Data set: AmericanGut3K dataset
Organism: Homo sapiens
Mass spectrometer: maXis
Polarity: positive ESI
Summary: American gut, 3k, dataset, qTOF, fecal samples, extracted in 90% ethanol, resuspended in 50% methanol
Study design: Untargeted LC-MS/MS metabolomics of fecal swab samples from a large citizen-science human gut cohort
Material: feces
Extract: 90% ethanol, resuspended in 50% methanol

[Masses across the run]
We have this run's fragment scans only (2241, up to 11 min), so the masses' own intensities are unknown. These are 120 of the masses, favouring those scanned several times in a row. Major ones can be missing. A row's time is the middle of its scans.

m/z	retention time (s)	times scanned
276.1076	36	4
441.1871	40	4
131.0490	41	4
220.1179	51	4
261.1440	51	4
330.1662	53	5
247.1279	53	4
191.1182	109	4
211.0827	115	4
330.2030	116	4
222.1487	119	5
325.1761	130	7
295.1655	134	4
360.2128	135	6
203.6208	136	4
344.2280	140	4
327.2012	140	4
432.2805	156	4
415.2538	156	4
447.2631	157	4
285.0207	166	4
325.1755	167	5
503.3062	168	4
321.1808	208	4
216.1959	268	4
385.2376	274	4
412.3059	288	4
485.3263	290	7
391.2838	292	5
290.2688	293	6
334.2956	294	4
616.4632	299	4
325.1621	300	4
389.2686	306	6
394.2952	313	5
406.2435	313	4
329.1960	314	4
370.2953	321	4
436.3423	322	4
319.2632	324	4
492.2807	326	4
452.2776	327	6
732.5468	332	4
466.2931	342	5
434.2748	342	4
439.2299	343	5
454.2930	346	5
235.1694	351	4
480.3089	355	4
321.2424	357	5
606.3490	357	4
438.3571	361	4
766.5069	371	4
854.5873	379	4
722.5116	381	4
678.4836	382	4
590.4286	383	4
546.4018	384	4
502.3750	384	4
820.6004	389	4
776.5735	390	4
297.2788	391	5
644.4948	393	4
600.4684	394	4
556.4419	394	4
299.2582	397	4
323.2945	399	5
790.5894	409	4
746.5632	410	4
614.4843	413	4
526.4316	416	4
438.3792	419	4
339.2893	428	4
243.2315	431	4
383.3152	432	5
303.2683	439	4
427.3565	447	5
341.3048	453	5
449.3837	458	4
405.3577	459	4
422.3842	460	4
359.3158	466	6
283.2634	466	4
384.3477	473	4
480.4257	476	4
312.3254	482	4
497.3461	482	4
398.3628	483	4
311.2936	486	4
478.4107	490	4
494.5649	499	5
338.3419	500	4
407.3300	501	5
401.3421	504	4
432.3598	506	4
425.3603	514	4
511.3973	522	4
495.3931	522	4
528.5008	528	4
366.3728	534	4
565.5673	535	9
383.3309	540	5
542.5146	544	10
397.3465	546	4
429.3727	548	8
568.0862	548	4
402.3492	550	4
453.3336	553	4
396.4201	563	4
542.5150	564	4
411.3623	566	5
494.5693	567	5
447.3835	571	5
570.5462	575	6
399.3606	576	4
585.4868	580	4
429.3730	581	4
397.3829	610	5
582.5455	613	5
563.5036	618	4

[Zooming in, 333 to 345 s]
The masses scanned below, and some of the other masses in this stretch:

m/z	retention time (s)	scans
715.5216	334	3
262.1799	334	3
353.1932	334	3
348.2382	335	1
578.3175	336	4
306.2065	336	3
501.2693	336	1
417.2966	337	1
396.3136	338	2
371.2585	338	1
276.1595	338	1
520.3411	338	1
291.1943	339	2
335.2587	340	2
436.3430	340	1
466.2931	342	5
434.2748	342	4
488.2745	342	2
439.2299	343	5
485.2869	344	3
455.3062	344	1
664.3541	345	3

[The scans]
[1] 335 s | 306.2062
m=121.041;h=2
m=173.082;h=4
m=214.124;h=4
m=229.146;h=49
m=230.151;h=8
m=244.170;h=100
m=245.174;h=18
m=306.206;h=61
Ion formula C18H28NO3+; adduct and structure open. A better scan would help confirm this.

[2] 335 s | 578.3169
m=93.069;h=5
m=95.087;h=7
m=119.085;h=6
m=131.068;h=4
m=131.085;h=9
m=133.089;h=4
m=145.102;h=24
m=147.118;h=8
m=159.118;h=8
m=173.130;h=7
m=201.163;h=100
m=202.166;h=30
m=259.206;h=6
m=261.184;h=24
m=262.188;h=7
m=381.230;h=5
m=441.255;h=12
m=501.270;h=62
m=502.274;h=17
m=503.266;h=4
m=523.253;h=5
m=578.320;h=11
Tentative composition C27H48NO12+.
Fragment ions:
- 578.320 C27H48NO12+ precursor
- 261.184 C17H25O2+
- 259.206 C18H27O+
- 201.163 C15H21+
- 131.085 C10H11+
- 119.085 C9H11+
- 93.069 C7H9+

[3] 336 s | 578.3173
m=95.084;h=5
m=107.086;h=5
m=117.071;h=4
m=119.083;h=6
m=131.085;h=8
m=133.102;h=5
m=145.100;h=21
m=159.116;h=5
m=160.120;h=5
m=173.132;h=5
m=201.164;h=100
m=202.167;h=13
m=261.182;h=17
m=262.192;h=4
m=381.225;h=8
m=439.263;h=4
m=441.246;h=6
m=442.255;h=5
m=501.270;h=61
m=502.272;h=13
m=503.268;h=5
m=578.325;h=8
Tentative composition C27H48NO12+.
Fragment ions:
- 441.246 C23H37O8+
- 201.164 C15H21+
- 173.132 C13H17+
- 159.116 C12H15+
- 145.100 C11H13+
- 131.085 C10H11+
- 107.086 C8H11+

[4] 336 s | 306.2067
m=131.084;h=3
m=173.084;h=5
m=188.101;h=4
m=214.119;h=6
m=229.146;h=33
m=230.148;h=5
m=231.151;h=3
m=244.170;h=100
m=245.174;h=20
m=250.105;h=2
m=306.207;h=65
Ion formula C18H28NO3+; adduct and structure open. A better scan would help confirm this.

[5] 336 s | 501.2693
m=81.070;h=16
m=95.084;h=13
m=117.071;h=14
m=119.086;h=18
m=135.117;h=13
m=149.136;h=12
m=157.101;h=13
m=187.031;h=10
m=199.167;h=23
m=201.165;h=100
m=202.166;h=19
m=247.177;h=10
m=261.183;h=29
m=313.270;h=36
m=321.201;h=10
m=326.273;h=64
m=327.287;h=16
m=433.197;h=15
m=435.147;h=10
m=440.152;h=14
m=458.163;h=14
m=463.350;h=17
Tentative composition C25H41O10+. A better scan would help confirm this.

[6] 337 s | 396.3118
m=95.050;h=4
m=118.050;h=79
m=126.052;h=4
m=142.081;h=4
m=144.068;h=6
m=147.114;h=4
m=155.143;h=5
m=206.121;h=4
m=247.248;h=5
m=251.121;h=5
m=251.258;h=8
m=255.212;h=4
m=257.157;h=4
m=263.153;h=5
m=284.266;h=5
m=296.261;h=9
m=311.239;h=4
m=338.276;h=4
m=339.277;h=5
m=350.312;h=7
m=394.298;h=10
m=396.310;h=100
By mass alone: 155.143 C10H19O+, 118.050 C4H8NO3+.

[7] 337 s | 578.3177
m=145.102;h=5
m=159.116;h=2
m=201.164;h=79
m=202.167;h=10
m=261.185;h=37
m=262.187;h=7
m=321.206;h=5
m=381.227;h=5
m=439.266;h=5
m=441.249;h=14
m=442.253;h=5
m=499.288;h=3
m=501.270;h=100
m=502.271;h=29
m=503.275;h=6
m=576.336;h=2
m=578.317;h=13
Tentative composition C27H48NO12+.

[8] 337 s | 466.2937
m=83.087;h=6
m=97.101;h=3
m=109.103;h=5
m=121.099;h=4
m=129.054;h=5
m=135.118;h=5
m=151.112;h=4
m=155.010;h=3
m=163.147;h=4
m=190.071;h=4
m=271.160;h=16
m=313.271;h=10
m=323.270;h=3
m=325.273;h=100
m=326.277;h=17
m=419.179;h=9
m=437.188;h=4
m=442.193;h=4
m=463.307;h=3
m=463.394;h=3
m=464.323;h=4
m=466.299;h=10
Level 3: LPE 17:1 | C22H44NO7P | [M+H]+.
Fragment ions:
- 325.273 C20H37O3+
- 163.147 C12H19+
- 151.112 C10H15O+
- 129.054 C6H9O3+

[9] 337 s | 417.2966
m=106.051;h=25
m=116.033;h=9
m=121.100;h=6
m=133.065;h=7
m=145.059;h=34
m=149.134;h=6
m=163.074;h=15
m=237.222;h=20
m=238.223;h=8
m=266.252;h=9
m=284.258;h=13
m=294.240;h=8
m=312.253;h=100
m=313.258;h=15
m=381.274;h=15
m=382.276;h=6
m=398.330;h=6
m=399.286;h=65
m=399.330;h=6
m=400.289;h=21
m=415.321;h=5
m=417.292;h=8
C21H41N2O6+; most likely C21H40N2O6 as [M+H]+. No structure assigned. A better scan would help confirm this.
Fragment ions:
- 417.292 C21H41N2O6+ precursor
- 381.274 C21H37N2O4+ (loss of 2 H2O)
- 312.253 C18H34NO3+
- 284.258 C17H34NO2+
- 163.074 C10H11O2+
- 145.059 C5H9N2O3+
- 133.065 C9H9O+
- 116.033 C4H6NO3+
- 106.051 C3H8NO3+
Ranked candidates for C21H40N2O6 [M+H]+:
- 13% CCCCCCCCCCCCCC(O)CC(=O)NCC(=O)NC(CO)C(=O)O (in silico)
- 3% CC(C)CCCCCCCCCCC(O)CC(=O)NCC(=O)NC(CO)C(=O)O (in silico)
- 84% other

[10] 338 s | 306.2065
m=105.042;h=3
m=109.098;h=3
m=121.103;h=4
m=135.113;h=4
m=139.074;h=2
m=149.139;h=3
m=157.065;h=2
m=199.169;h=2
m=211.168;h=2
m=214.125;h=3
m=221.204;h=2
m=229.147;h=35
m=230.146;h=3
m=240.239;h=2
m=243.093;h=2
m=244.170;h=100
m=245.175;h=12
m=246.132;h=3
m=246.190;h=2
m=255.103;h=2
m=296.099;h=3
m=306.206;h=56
Ion formula C18H28NO3+; adduct and structure open. A better scan would help confirm this.

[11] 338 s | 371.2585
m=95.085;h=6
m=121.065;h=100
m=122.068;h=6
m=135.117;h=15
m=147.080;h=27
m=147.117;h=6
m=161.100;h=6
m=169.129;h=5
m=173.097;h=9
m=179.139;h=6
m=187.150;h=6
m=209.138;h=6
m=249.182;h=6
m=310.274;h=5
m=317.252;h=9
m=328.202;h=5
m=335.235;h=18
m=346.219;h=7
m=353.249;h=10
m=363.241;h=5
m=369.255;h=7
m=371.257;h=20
Tentative composition C24H35O3+.
Fragment ions:
- 335.235 C24H31O+ (loss of 2 H2O)
- 147.117 C11H15+
- 147.080 C10H11O+
- 135.117 C10H15+
- 121.065 C8H9O+
- 95.085 C7H11+

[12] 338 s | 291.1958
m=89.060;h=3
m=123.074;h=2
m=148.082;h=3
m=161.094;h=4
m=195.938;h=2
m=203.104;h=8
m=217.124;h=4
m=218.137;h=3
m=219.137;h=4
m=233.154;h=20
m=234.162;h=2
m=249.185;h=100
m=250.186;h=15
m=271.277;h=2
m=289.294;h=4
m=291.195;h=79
Ion formula C18H27O3+; adduct and structure open. A better scan would help confirm this.
Fragment ions:
- 291.195 C18H27O3+ precursor
- 249.185 C16H25O2+ (loss of C2H2O)
- 219.137 C14H19O2+ (loss of C4H8O)
Ranked candidates for C18H26O3 [M+H]+:
- 23% Octinoxate, CCCCC(CC)COC(=O)C=Cc1ccc(OC)cc1
- 3% COc1cc(C)c(OC(C)=O)c2c1C(C)CCC2C(C)C
- 74% other

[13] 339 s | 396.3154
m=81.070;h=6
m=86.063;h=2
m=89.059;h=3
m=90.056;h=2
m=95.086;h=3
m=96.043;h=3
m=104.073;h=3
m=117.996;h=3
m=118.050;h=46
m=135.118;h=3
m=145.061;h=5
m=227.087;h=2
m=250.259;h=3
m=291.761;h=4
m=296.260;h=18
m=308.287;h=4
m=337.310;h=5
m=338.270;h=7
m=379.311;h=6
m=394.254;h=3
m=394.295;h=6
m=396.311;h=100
By mass alone: 145.061 C5H9N2O3+, 118.050 C4H8NO3+, 89.059 C4H9O2+, 81.070 C6H9+.

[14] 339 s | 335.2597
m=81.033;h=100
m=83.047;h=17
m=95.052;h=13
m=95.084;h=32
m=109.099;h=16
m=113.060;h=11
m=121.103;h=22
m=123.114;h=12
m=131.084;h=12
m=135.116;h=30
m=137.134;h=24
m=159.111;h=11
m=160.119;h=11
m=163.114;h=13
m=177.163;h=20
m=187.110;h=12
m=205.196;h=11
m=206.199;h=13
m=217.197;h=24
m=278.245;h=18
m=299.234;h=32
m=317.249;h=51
Mass differences fit H2O to 317.249. By mass alone: 135.116 C10H15+, 81.033 C5H5O+.

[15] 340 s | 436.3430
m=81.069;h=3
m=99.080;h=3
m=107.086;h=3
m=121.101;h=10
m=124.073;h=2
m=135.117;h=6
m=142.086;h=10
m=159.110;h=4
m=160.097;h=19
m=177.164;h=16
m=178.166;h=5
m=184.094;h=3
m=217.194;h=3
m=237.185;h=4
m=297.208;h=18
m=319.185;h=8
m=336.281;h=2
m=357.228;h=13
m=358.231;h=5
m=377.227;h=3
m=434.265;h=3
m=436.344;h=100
By mass alone: 142.086 C7H12NO2+, 135.117 C10H15+, 121.101 C9H13+, 99.080 C6H11O+, 81.069 C6H9+.

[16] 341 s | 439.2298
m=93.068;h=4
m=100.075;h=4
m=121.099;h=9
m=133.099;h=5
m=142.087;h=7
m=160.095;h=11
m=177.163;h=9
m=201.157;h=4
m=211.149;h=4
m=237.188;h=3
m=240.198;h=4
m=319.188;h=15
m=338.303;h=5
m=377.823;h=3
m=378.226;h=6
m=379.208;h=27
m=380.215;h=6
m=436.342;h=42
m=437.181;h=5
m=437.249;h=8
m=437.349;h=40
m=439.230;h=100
Tentative composition C21H36NaO8+.

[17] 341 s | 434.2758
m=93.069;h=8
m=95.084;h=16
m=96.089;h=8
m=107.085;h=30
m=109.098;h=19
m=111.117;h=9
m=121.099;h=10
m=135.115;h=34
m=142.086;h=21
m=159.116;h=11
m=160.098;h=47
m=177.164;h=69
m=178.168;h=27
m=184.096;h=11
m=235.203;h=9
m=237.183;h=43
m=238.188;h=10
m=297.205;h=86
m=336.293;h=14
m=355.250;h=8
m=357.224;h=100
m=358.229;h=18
Tentative composition C21H40NO8+. A better scan would help confirm this.

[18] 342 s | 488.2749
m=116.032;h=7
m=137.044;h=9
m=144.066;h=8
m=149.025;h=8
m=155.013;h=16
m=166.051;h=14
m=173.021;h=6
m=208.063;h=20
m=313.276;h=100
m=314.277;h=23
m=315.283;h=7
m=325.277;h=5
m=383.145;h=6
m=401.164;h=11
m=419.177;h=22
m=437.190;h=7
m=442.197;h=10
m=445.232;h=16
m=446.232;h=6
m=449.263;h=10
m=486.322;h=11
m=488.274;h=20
Comes out with scan 8, and together they fit one molecule, C22H44NO7P, as [M+H]+ there and [M+Na]+ here. So this ion is probably C22H44NNaO7P+.

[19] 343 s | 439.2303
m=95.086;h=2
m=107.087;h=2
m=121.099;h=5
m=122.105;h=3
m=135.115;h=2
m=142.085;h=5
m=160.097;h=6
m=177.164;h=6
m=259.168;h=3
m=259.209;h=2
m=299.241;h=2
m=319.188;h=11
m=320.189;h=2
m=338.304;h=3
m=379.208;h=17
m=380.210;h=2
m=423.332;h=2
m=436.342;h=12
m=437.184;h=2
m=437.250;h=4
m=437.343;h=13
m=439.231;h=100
Tentative composition C21H36NaO8+.

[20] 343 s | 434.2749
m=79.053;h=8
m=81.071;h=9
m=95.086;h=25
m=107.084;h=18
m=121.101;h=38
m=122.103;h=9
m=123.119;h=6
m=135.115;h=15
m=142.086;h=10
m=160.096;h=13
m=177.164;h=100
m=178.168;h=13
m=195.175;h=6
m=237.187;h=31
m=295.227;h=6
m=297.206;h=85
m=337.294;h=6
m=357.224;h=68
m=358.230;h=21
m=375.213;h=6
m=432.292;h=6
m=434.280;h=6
C21H40NO8+; most likely C21H36O8 as [M+NH4]+. No structure assigned. A better scan would help confirm this.
Fragment ions:
- 297.206 C17H29O4+
- 295.227 C18H31O3+
- 195.175 C13H23O+
- 177.164 C13H21+
- 160.096 C7H14NO3+
- 121.101 C9H13+
- 107.084 C8H11+
Ranked candidates for C21H36O8 [M+NH4]+:
- 18% [7-acetyloxy-4,4-bis(3-acetyloxypropyl)heptyl] acetate, CC(=O)OCCCC(CCCOC(C)=O)(CCCOC(C)=O)CCCOC(C)=O
- 3% [(2S,3S,4R)-2,3,4-triacetyloxytridecyl] acetate, CCCCCCCCCC(OC(C)=O)C(OC(C)=O)C(COC(C)=O)OC(C)=O
- 79% other

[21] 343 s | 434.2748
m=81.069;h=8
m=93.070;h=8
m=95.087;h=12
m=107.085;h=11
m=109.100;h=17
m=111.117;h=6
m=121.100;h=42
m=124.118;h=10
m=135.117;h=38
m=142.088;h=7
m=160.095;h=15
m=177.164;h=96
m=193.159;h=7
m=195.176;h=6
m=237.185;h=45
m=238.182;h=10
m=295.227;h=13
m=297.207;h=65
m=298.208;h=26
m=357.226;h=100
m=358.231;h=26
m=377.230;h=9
C21H40NO8+; most likely C21H36O8 as [M+NH4]+. No structure assigned. A better scan would help confirm this.
Fragment ions:
- 357.226 C19H33O6+ (loss of C2H7NO2)
- 295.227 C18H31O3+
- 237.185 C15H25O2+
- 135.117 C10H15+
- 121.100 C9H13+
- 111.117 C8H15+
- 109.100 C8H13+
- 107.085 C8H11+
- 93.070 C7H9+
- 81.069 C6H9+
Ranked candidates for C21H36O8 [M+NH4]+:
- 18% [7-acetyloxy-4,4-bis(3-acetyloxypropyl)heptyl] acetate, CC(=O)OCCCC(CCCOC(C)=O)(CCCOC(C)=O)CCCOC(C)=O
- 3% [(2S,3S,4R)-2,3,4-triacetyloxytridecyl] acetate, CCCCCCCCCC(OC(C)=O)C(OC(C)=O)C(COC(C)=O)OC(C)=O
- 79% other

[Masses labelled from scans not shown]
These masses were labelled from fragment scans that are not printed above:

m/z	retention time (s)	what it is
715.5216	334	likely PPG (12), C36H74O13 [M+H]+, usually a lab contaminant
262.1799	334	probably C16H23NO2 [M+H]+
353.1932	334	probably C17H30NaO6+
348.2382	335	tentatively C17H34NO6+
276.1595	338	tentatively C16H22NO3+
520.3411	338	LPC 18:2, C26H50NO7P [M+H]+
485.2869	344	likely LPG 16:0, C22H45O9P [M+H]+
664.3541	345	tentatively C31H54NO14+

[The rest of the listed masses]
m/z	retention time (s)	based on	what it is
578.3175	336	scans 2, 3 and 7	tentatively C27H48NO12+
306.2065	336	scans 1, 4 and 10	probably C18H28NO3+
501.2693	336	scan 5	tentatively C25H41O10+
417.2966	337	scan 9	probably C21H40N2O6 [M+H]+
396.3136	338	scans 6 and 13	unlabelled
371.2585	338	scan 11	tentatively C24H35O3+
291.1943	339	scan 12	probably C18H27O3+
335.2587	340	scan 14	unlabelled
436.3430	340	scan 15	unlabelled
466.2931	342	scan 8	LPE 17:1, C22H44NO7P [M+H]+
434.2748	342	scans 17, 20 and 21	probably C21H36O8 [M+NH4]+
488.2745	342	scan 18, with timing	probably [M+Na]+ of the molecule that gives 466.2931 (LPE 17:1)
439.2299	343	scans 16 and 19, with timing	probably [M+Na]+ of the molecule that gives 434.2748 (C21H36O8)
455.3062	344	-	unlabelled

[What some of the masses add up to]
- At 342 s, 2 masses probably come from one molecule, LPE 17:1 (C22H44NO7P): 466.2931 [M+H]+ and 488.2745 [M+Na]+.
- At 342 s, 2 masses probably come from one molecule, C21H36O8: 434.2748 [M+NH4]+ and 439.2299 [M+Na]+.